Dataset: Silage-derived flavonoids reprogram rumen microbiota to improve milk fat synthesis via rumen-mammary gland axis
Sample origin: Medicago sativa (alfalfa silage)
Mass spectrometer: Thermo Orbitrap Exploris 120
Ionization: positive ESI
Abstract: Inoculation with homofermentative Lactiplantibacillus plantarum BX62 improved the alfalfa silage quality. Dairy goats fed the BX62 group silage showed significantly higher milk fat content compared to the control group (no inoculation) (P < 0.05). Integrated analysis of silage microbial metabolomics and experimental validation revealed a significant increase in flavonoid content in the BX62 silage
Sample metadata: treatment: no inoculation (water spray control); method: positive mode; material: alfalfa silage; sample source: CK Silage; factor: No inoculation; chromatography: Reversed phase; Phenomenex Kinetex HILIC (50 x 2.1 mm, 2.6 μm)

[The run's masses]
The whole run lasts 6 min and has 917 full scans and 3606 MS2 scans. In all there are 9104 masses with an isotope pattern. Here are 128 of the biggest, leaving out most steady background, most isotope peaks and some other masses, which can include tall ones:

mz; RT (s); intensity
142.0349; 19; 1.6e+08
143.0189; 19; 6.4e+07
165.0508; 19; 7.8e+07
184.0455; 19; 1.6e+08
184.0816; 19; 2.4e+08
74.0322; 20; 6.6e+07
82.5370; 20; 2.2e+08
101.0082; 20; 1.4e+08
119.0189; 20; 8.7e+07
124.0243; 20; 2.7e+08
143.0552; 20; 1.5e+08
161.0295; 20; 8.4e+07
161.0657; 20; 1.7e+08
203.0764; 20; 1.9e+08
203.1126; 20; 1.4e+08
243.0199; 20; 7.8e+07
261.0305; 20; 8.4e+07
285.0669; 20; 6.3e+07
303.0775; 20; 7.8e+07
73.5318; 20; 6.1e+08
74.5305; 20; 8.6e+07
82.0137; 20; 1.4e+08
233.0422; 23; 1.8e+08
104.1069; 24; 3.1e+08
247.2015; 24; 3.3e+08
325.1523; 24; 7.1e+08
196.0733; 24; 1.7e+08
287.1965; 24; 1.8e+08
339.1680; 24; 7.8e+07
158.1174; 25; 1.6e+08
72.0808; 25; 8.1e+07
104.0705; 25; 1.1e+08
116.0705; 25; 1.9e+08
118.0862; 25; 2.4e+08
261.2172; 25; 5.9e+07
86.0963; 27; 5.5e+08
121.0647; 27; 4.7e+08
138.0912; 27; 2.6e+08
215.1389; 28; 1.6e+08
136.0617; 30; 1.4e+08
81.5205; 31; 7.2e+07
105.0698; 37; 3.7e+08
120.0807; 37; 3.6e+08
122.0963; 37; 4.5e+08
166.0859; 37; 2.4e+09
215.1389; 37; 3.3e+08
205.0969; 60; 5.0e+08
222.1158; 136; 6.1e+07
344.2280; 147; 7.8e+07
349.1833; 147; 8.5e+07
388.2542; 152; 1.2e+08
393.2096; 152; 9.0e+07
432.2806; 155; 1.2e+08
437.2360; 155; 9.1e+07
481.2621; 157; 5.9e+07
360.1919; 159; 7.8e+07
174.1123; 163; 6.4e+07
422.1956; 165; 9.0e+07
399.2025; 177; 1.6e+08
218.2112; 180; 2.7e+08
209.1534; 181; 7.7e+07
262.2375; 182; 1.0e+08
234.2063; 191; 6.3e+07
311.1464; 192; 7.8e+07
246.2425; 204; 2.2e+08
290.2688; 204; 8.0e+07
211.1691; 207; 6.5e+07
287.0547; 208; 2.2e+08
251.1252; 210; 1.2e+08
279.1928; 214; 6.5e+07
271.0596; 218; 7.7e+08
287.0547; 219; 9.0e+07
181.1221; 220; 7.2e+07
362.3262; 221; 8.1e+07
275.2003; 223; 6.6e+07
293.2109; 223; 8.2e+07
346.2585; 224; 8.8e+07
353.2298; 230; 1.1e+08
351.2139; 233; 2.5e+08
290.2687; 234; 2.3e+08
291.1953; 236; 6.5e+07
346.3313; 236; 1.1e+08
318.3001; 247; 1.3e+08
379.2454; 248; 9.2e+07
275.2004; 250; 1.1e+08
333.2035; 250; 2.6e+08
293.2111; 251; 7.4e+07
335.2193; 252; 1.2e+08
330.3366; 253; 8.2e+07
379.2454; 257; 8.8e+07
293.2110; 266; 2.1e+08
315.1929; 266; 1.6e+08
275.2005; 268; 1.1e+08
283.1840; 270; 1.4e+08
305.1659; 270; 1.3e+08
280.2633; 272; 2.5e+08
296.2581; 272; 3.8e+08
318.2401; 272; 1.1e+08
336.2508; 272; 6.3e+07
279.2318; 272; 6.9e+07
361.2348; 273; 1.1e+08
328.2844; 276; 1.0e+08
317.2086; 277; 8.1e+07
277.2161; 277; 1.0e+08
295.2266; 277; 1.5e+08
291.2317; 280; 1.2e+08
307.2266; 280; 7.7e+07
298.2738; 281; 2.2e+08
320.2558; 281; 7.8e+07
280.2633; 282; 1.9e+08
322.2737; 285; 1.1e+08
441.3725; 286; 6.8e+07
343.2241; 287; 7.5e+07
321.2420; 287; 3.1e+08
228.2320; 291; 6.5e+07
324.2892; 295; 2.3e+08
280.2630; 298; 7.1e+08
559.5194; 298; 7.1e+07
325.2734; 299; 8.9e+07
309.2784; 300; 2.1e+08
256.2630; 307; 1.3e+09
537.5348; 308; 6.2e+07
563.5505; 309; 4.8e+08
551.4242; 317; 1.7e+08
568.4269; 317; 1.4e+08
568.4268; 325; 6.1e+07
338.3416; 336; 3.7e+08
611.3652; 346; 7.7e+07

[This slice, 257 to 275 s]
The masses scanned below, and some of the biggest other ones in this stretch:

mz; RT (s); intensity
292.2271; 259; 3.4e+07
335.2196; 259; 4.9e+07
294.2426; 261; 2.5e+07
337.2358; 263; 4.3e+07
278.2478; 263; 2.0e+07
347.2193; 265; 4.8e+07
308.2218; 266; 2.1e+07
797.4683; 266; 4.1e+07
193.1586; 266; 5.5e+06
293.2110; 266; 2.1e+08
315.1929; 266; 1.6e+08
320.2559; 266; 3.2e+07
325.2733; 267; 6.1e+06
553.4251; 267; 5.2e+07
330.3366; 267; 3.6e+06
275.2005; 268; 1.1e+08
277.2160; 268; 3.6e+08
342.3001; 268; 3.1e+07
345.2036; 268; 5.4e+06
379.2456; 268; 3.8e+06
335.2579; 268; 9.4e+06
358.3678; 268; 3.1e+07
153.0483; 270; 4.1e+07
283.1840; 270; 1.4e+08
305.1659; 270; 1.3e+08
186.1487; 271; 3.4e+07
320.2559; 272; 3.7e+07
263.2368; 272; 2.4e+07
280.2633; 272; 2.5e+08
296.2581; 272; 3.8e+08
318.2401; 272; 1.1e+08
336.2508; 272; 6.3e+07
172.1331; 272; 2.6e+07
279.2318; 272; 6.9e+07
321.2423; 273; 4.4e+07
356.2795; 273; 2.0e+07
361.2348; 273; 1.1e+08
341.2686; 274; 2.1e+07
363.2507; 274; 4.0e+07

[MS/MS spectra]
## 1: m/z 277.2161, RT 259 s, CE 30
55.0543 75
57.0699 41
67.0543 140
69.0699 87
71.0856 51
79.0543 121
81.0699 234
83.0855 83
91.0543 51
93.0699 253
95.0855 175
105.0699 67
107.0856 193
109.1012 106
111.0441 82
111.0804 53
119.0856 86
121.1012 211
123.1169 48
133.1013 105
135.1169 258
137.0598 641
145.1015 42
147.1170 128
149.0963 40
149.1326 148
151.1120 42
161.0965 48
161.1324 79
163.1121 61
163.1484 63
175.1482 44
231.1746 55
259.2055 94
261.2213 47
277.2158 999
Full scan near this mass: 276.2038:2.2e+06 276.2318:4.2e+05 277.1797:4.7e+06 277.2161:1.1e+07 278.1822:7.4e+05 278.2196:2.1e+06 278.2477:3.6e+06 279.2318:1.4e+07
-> Composition C18H29O2+; not identified further. Confidence 1.00. Class: Fatty Acyls. Possibly formed in the source.
Assigned peaks:
277.2158: C18H29O2+ precursor
259.2055: C18H27O+ (loss of H2O)
231.1746: C16H23O+ (loss of C2H6O)
175.1482: C13H19+ (loss of C5H10O2)
163.1484: C12H19+ (loss of C6H10O2)
163.1121: C11H15O+ (loss of C7H14O)
161.1324: C12H17+ (loss of C6H12O2)
161.0965: C11H13O+ (loss of C7H16O)
151.1120: C10H15O+ (loss of C8H14O)
149.1326: C11H17+ (loss of C7H12O2)
149.0963: C10H13O+ (loss of C8H16O)
147.1170: C11H15+ (loss of C7H14O2)
145.1015: C11H13+ (loss of C7H16O2)
137.0598: C8H9O2+ (loss of C10H20)
135.1169: C10H15+ (loss of C8H14O2)
133.1013: C10H13+ (loss of C8H16O2)
123.1169: C9H15+ (loss of C9H14O2)
121.1012: C9H13+ (loss of C9H16O2)
119.0856: C9H11+ (loss of C9H18O2)
111.0804: C7H11O+ (loss of C11H18O)
111.0441: C6H7O2+ (loss of C12H22)
109.1012: C8H13+ (loss of C10H16O2)
107.0856: C8H11+ (loss of C10H18O2)
105.0699: C8H9+ (loss of C10H20O2)
95.0855: C7H11+ (loss of C11H18O2)
93.0699: C7H9+ (loss of C11H20O2)
91.0543: C7H7+ (loss of C11H22O2)
83.0855: C6H11+ (loss of C12H18O2)
81.0699: C6H9+ (loss of C12H20O2)
79.0543: C6H7+ (loss of C12H22O2)
71.0856: C5H11+
69.0699: C5H9+
67.0543: C5H7+
57.0699: C4H9+
55.0543: C4H7+

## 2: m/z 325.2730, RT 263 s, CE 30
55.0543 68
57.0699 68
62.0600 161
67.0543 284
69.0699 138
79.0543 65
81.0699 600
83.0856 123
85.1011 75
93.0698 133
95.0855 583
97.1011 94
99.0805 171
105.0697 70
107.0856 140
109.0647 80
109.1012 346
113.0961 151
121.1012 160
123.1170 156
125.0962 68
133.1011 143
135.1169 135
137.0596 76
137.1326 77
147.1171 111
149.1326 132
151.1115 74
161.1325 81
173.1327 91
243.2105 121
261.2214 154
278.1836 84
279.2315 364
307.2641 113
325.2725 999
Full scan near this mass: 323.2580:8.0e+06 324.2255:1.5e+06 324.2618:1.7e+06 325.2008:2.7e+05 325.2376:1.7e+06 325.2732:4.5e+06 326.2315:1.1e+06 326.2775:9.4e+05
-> Composition C20H37O3+; not identified further. Confidence 0.99.
Assigned peaks:
325.2725: C20H37O3+ precursor
307.2641: C20H35O2+ (loss of H2O)
279.2315: C18H31O2+ (loss of C2H6O)
261.2214: C18H29O+
243.2105: C18H27+
173.1327: C13H17+
161.1325: C12H17+
151.1115: C10H15O+ (loss of C10H22O2)
149.1326: C11H17+ (loss of C9H20O3)
147.1171: C11H15+
137.1326: C10H17+ (loss of C10H20O3)
137.0596: C8H9O2+
135.1169: C10H15+ (loss of C10H22O3)
133.1011: C10H13+
125.0962: C8H13O+
123.1170: C9H15+
121.1012: C9H13+
113.0961: C7H13O+
109.1012: C8H13+
109.0647: C7H9O+
107.0856: C8H11+
105.0697: C8H9+
99.0805: C6H11O+
97.1011: C7H13+
95.0855: C7H11+
93.0698: C7H9+
85.1011: C6H13+
83.0856: C6H11+
81.0699: C6H9+
79.0543: C6H7+
69.0699: C5H9+
67.0543: C5H7+
57.0699: C4H9+
55.0543: C4H7+

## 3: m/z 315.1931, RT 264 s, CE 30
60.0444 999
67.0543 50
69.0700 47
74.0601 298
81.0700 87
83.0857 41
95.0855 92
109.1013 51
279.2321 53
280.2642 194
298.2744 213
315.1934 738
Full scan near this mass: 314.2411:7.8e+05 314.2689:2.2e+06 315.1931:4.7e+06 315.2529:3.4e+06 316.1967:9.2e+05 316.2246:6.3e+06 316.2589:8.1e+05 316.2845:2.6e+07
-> Composition C18H28NaO3+; not identified further. Another ion of the same compound would help confirm this. Some main peaks are unassigned, so the spectrum may be mixed.

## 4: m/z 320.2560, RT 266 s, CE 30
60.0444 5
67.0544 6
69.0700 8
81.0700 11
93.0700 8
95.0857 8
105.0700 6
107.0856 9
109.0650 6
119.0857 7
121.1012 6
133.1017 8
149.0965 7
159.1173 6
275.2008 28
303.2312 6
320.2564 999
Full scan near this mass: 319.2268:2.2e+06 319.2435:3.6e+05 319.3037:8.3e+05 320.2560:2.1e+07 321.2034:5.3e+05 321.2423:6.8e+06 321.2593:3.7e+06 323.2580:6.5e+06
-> Low-mass fragments fit 119.0857 C9H11+, 109.0650 C7H9O+, 107.0856 C8H11+, 105.0700 C8H9+, 95.0857 C7H11+, 93.0700 C7H9+, 81.0700 C6H9+, 69.0700 C5H9+, 67.0544 C5H7+, 60.0444 C2H6NO+.

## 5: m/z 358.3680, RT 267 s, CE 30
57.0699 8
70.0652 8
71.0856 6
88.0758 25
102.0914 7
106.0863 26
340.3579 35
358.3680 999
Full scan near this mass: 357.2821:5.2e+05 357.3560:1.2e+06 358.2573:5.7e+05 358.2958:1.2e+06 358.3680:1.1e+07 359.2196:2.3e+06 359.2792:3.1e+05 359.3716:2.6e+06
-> Composition C22H48NO2+; not identified further. Confidence 1.00.
Assigned peaks:
358.3680: C22H48NO2+ precursor
340.3579: C22H46NO+ (loss of H2O)
71.0856: C5H11+
57.0699: C4H9+

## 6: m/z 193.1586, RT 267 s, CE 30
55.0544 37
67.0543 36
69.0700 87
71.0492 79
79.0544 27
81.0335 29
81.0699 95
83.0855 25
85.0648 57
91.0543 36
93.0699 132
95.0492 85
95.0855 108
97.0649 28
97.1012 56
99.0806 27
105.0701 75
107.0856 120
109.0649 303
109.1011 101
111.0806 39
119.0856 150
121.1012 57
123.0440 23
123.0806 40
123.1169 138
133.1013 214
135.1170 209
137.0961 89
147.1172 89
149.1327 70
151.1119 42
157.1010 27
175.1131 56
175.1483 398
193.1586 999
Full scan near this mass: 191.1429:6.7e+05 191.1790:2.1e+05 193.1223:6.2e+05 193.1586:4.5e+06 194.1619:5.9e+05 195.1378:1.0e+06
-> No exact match. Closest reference: 12-Hydroxy lauric acid, O=C(O)CCCCCCCCCCCO ([M+H-2H2O]+ 181.1587), shifted by +12.0000 (+C). Ion formula C13H21O+. The link is tentative.
Assigned peaks:
193.1586: C13H21O+ precursor
175.1483: C13H19+ (loss of H2O)
151.1119: C10H15O+ (loss of C3H6)
149.1327: C11H17+ (loss of C2H4O)
147.1172: C11H15+ (loss of C2H6O)
137.0961: C9H13O+ (loss of C4H8)
135.1170: C10H15+ (loss of C3H6O)
133.1013: C10H13+ (loss of C3H8O)
123.1169: C9H15+ (loss of C4H6O)
123.0806: C8H11O+ (loss of C5H10)
121.1012: C9H13+ (loss of C4H8O)
119.0856: C9H11+ (loss of C4H10O)
111.0806: C7H11O+ (loss of C6H10)
109.1011: C8H13+ (loss of C5H8O)
109.0649: C7H9O+ (loss of C6H12)
107.0856: C8H11+ (loss of C5H10O)
105.0701: C8H9+ (loss of C5H12O)
99.0806: C6H11O+ (loss of C7H10)
97.1012: C7H13+ (loss of C6H8O)
97.0649: C6H9O+ (loss of C7H12)
95.0855: C7H11+ (loss of C6H10O)
95.0492: C6H7O+ (loss of C7H14)
93.0699: C7H9+ (loss of C6H12O)
91.0543: C7H7+ (loss of C6H14O)
85.0648: C5H9O+ (loss of C8H12)
83.0855: C6H11+ (loss of C7H10O)
81.0699: C6H9+ (loss of C7H12O)
81.0335: C5H5O+ (loss of C8H16)
79.0544: C6H7+ (loss of C7H14O)
71.0492: C4H7O+ (loss of C9H14)
69.0700: C5H9+ (loss of C8H12O)
67.0543: C5H7+ (loss of C8H14O)
55.0544: C4H7+ (loss of C9H14O)

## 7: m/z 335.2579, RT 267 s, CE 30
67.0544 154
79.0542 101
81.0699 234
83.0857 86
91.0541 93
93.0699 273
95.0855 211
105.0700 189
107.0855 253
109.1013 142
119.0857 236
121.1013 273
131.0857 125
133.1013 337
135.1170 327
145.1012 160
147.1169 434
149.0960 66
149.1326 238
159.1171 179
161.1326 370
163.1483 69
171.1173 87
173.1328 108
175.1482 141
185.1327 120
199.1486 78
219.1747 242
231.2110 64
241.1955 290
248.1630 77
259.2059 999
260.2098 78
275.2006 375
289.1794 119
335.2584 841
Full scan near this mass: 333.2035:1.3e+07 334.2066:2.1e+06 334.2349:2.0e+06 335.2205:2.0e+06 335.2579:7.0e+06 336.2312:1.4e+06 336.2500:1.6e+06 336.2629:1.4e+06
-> Composition C21H35O3+; not identified further. Confidence 1.00.
Assigned peaks:
335.2584: C21H35O3+ precursor
275.2006: C18H27O2+ (loss of C3H8O)
259.2059: C18H27O+ (loss of C3H8O2)
241.1955: C18H25+
231.2110: C17H27+ (loss of C4H8O3)
219.1747: C15H23O+ (loss of C6H12O2)
175.1482: C13H19+ (loss of C8H16O3)
173.1328: C13H17+ (loss of C8H18O3)
171.1173: C13H15+
163.1483: C12H19+ (loss of C9H16O3)
161.1326: C12H17+ (loss of C9H18O3)
159.1171: C12H15+ (loss of C9H20O3)
149.1326: C11H17+ (loss of C10H18O3)
149.0960: C10H13O+ (loss of C11H22O2)
147.1169: C11H15+ (loss of C10H20O3)
145.1012: C11H13+ (loss of C10H22O3)
135.1170: C10H15+
133.1013: C10H13+
131.0857: C10H11+
121.1013: C9H13+
119.0857: C9H11+
109.1013: C8H13+
107.0855: C8H11+
105.0700: C8H9+
95.0855: C7H11+
93.0699: C7H9+
91.0541: C7H7+
83.0857: C6H11+
81.0699: C6H9+
79.0542: C6H7+
67.0544: C5H7+

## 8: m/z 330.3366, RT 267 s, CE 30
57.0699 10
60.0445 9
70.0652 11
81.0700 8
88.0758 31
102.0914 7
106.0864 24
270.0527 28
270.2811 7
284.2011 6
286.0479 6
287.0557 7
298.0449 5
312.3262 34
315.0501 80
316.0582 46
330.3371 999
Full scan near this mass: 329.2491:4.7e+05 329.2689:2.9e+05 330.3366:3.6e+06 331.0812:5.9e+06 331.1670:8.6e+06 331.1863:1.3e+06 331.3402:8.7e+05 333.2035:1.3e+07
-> Composition C20H44NO2+; not identified further. The spectrum may be mixed.

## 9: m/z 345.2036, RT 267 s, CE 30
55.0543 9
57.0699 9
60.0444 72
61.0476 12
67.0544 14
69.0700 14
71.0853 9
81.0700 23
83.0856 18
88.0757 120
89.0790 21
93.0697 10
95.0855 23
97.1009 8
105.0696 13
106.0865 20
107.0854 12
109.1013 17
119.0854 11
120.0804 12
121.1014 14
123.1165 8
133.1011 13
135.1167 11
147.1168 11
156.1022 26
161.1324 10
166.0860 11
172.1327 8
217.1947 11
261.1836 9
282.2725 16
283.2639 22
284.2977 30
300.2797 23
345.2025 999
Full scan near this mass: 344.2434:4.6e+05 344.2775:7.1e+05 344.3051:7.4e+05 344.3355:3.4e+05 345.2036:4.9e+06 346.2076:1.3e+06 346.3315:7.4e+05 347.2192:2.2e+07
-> Low-mass fragments fit 161.1324 C12H17+, 156.1022 C8H14NO2+, 147.1168 C11H15+, 135.1167 C10H15+, 133.1011 C10H13+, 123.1165 C9H15+, 121.1014 C9H13+, 120.0804 C8H10N+, 119.0854 C9H11+, 109.1013 C8H13+, 107.0854 C8H11+, 106.0865 C4H12NO2+, 105.0696 C8H9+, 97.1009 C7H13+, 95.0855 C7H11+, 93.0697 C7H9+, 88.0757 C4H10NO+, 83.0856 C6H11+, 81.0700 C6H9+, 71.0853 C5H11+, 69.0700 C5H9+, 67.0544 C5H7+, 60.0444 C2H6NO+, 57.0699 C4H9+, 55.0543 C4H7+.

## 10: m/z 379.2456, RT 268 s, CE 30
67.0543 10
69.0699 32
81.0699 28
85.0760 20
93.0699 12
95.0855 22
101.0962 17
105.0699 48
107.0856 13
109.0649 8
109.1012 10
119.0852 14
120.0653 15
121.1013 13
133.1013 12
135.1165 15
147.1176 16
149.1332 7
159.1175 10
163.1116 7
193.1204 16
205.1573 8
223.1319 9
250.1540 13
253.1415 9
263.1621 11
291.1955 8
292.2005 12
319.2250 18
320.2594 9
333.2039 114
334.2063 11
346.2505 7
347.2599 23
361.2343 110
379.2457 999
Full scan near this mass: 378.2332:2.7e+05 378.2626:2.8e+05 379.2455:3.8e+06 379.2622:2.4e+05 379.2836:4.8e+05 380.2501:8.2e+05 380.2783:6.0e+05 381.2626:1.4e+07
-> Best ion formula, uncertain: C20H36NaO5+. Confidence 0.69.
Assigned peaks:
379.2457: C20H36NaO5+ precursor
361.2343: C20H34NaO4+ (loss of H2O)
333.2039: C18H30NaO4+ (loss of C2H6O)
319.2250: C18H32NaO3+ (loss of C2H4O2)
291.1955: C18H27O3+
263.1621: C14H24NaO3+ (loss of C6H12O2)
253.1415: C12H22NaO4+ (loss of C8H14O)
223.1319: C13H19O3+
205.1573: C12H22NaO+ (loss of C8H14O4)
193.1204: C10H18NaO2+ (loss of C10H18O3)
163.1116: C11H15O+
159.1175: C12H15+
149.1332: C11H17+
147.1176: C11H15+
135.1165: C10H15+
133.1013: C10H13+
121.1013: C9H13+
119.0852: C9H11+
109.1012: C8H13+
109.0649: C7H9O+
107.0856: C8H11+
105.0699: C8H9+
101.0962: C6H13O+
95.0855: C7H11+
93.0699: C7H9+
81.0699: C6H9+
69.0699: C5H9+
67.0543: C5H7+

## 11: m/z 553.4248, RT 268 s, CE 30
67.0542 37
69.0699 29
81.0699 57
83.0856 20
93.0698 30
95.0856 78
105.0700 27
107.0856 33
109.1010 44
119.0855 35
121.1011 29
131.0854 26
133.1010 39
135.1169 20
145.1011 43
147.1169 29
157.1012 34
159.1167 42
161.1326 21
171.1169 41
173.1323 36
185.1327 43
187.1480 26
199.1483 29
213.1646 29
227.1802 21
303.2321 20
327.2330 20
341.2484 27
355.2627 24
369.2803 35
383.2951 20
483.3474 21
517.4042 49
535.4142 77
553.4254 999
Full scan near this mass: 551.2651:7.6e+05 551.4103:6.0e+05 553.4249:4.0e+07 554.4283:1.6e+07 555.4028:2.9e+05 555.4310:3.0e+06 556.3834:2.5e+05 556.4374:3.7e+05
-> Best ion formula, uncertain: C36H57O4+. Confidence 0.78.
Assigned peaks:
553.4254: C36H57O4+ precursor
535.4142: C36H55O3+ (loss of H2O)
517.4042: C36H53O2+ (loss of 2 H2O)
483.3474: C31H47O4+ (loss of C5H10)
383.2951: C26H39O2+ (loss of C10H18O2)
369.2803: C25H37O2+ (loss of C11H20O2)
355.2627: C24H35O2+ (loss of C12H22O2)
341.2484: C23H33O2+
327.2330: C22H31O2+
303.2321: C20H31O2+
227.1802: C17H23+
213.1646: C16H21+
199.1483: C15H19+
187.1480: C14H19+
185.1327: C14H17+
173.1323: C13H17+
171.1169: C13H15+
161.1326: C12H17+
159.1167: C12H15+
157.1012: C12H13+
147.1169: C11H15+
145.1011: C11H13+
135.1169: C10H15+
133.1010: C10H13+
131.0854: C10H11+
121.1011: C9H13+
119.0855: C9H11+
109.1010: C8H13+
107.0856: C8H11+
105.0700: C8H9+
95.0856: C7H11+
93.0698: C7H9+
83.0856: C6H11+
81.0699: C6H9+
69.0699: C5H9+
67.0542: C5H7+

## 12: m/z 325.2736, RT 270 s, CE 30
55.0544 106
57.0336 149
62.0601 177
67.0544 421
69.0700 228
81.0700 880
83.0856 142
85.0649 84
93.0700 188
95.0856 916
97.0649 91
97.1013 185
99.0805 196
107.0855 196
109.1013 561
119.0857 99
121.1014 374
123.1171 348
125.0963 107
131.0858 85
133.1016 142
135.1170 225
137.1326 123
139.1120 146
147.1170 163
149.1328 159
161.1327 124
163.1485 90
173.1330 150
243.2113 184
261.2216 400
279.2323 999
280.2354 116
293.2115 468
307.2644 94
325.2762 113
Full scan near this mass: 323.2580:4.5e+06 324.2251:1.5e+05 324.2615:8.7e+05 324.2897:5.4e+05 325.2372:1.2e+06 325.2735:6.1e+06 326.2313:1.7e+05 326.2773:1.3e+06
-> Composition C20H37O3+; not identified further. Confidence 0.99.
Assigned peaks:
325.2762: C20H37O3+ precursor
279.2323: C18H31O2+ (loss of C2H6O)
261.2216: C18H29O+
243.2113: C18H27+
173.1330: C13H17+
163.1485: C12H19+ (loss of C8H18O3)
161.1327: C12H17+
149.1328: C11H17+ (loss of C9H20O3)
147.1170: C11H15+
139.1120: C9H15O+ (loss of C11H22O2)
137.1326: C10H17+ (loss of C10H20O3)
135.1170: C10H15+ (loss of C10H22O3)
133.1016: C10H13+
131.0858: C10H11+
125.0963: C8H13O+
123.1171: C9H15+
121.1014: C9H13+
119.0857: C9H11+
109.1013: C8H13+
107.0855: C8H11+
99.0805: C6H11O+
97.1013: C7H13+
97.0649: C6H9O+
95.0856: C7H11+
93.0700: C7H9+
85.0649: C5H9O+
83.0856: C6H11+
81.0700: C6H9+
69.0700: C5H9+
67.0544: C5H7+
57.0336: C3H5O+
55.0544: C4H7+

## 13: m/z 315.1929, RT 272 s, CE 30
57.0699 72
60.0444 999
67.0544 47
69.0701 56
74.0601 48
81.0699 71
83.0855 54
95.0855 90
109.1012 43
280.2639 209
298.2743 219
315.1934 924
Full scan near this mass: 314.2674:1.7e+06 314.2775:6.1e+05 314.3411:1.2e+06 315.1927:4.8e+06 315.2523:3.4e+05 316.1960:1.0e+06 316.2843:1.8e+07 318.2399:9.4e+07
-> Composition C18H28NaO3+; not identified further. Another ion of the same compound would help confirm this.

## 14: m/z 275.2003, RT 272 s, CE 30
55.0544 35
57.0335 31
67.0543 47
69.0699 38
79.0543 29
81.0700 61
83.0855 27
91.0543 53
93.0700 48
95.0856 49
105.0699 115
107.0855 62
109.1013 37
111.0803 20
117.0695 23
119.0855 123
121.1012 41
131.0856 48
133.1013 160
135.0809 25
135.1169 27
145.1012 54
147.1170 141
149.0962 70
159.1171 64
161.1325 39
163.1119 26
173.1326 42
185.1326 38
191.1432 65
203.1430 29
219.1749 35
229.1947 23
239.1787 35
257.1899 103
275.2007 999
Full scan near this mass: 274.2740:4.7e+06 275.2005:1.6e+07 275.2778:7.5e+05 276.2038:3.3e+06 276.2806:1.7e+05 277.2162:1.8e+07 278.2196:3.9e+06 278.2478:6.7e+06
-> Composition C18H27O2+; not identified further. Confidence 1.00.
Assigned peaks:
275.2007: C18H27O2+ precursor
257.1899: C18H25O+ (loss of H2O)
239.1787: C18H23+ (loss of 2 H2O)
229.1947: C17H25+ (loss of CH2O2)
219.1749: C15H23O+ (loss of C3H4O)
203.1430: C14H19O+ (loss of C4H8O)
191.1432: C13H19O+ (loss of C5H8O)
185.1326: C14H17+ (loss of C4H10O2)
173.1326: C13H17+ (loss of C5H10O2)
163.1119: C11H15O+ (loss of C7H12O)
161.1325: C12H17+ (loss of C6H10O2)
159.1171: C12H15+ (loss of C6H12O2)
149.0962: C10H13O+ (loss of C8H14O)
147.1170: C11H15+ (loss of C7H12O2)
145.1012: C11H13+ (loss of C7H14O2)
135.1169: C10H15+ (loss of C8H12O2)
135.0809: C9H11O+ (loss of C9H16O)
133.1013: C10H13+ (loss of C8H14O2)
131.0856: C10H11+ (loss of C8H16O2)
121.1012: C9H13+ (loss of C9H14O2)
119.0855: C9H11+ (loss of C9H16O2)
117.0695: C9H9+ (loss of C9H18O2)
111.0803: C7H11O+ (loss of C11H16O)
109.1013: C8H13+ (loss of C10H14O2)
107.0855: C8H11+ (loss of C10H16O2)
105.0699: C8H9+ (loss of C10H18O2)
95.0856: C7H11+ (loss of C11H16O2)
93.0700: C7H9+ (loss of C11H18O2)
91.0543: C7H7+ (loss of C11H20O2)
83.0855: C6H11+ (loss of C12H16O2)
81.0700: C6H9+ (loss of C12H18O2)
79.0543: C6H7+ (loss of C12H20O2)
69.0699: C5H9+
67.0543: C5H7+
57.0335: C3H5O+
55.0544: C4H7+

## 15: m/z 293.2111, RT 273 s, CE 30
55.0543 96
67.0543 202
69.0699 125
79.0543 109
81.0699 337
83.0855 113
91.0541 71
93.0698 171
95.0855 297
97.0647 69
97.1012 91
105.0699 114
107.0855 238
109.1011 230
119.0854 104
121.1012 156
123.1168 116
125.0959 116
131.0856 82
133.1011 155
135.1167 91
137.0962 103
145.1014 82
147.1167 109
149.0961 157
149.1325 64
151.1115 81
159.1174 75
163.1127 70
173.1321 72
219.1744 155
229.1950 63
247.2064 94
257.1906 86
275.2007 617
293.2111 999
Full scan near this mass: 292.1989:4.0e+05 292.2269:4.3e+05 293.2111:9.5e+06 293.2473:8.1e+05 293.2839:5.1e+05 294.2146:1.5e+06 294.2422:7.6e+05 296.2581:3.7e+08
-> Composition C18H29O3+; not identified further. Confidence 1.00. Class: Fatty Acyls.
Assigned peaks:
293.2111: C18H29O3+ precursor
275.2007: C18H27O2+ (loss of H2O)
257.1906: C18H25O+ (loss of 2 H2O)
247.2064: C17H27O+ (loss of CH2O2)
229.1950: C17H25+ (loss of CH2O2 + H2O)
219.1744: C15H23O+ (loss of C3H6O2)
173.1321: C13H17+ (loss of C5H12O3)
163.1127: C11H15O+ (loss of C7H14O2)
159.1174: C12H15+ (loss of C6H14O3)
151.1115: C10H15O+ (loss of C8H14O2)
149.1325: C11H17+ (loss of C7H12O3)
149.0961: C10H13O+ (loss of C8H16O2)
147.1167: C11H15+ (loss of C7H14O3)
145.1014: C11H13+ (loss of C7H16O3)
137.0962: C9H13O+ (loss of C9H16O2)
135.1167: C10H15+ (loss of C8H14O3)
133.1011: C10H13+ (loss of C8H16O3)
131.0856: C10H11+ (loss of C8H18O3)
125.0959: C8H13O+ (loss of C10H16O2)
123.1168: C9H15+ (loss of C9H14O3)
121.1012: C9H13+ (loss of C9H16O3)
119.0854: C9H11+ (loss of C9H18O3)
109.1011: C8H13+ (loss of C10H16O3)
107.0855: C8H11+ (loss of C10H18O3)
105.0699: C8H9+ (loss of C10H20O3)
97.1012: C7H13+ (loss of C11H16O3)
97.0647: C6H9O+ (loss of C12H20O2)
95.0855: C7H11+ (loss of C11H18O3)
93.0698: C7H9+
91.0541: C7H7+
83.0855: C6H11+
81.0699: C6H9+
79.0543: C6H7+
69.0699: C5H9+
67.0543: C5H7+
55.0543: C4H7+

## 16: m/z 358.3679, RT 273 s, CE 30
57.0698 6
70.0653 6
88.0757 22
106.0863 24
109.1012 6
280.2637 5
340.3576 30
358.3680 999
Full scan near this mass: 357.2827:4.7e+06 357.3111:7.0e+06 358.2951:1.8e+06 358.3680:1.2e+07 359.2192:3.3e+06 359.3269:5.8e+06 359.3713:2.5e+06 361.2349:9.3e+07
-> Composition C22H48NO2+; not identified further. Confidence 1.00.
Assigned peaks:
358.3680: C22H48NO2+ precursor
340.3576: C22H46NO+ (loss of H2O)
109.1012: C8H13+
57.0698: C4H9+

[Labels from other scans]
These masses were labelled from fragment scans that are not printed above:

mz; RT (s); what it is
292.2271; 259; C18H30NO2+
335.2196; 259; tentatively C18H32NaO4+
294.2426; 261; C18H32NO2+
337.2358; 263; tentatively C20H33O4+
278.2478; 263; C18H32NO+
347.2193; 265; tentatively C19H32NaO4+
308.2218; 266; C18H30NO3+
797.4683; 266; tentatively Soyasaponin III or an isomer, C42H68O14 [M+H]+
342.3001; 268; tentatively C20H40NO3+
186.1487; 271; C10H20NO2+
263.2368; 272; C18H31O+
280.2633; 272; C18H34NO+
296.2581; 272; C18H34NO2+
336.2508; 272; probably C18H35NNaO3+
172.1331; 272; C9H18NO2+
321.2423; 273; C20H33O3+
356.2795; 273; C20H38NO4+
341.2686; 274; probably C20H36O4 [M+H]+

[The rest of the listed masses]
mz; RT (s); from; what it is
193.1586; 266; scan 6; C13H21O+
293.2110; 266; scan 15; C18H29O3+, which with 315.1929 and 275.2005 fits [M+H]+ of C18H28O3
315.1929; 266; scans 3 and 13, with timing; probably [M+Na]+ of the molecule that gives 293.2110 (C18H28O3)
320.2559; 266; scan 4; unknown
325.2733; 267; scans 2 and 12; C20H37O3+
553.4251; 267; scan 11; tentatively C36H57O4+
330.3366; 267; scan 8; probably C20H44NO2+ (the spectrum may be mixed)
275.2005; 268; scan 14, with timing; probably [M+H-H2O]+ of the molecule that gives 293.2110 (C18H28O3)
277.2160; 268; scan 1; C18H29O2+
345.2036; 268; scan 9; unknown
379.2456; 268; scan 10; tentatively C20H36NaO5+
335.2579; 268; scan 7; C21H35O3+
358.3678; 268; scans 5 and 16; C22H48NO2+
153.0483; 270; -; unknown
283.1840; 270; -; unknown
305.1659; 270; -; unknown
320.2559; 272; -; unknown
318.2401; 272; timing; probably [M+Na]+ of the molecule that gives 296.2581 (C18H33NO2)
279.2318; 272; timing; probably [M+H-NH3]+ of the molecule that gives 296.2581 (C18H33NO2)
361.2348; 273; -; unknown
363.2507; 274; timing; probably [M+Na]+ of the molecule that gives 341.2686 (C20H36O4)

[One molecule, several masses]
- At 266 s, 3 masses probably come from one molecule, C18H28O3: 293.2110 [M+H]+, 315.1929 [M+Na]+ and 275.2005 [M+H-H2O]+.
- At 272 s, 3 masses probably come from one molecule, C18H33NO2: 296.2581 [M+H]+, 318.2401 [M+Na]+ and 279.2318 [M+H-NH3]+.
- At 274 s, 2 masses probably come from one molecule, C20H36O4: 341.2686 [M+H]+ and 363.2507 [M+Na]+.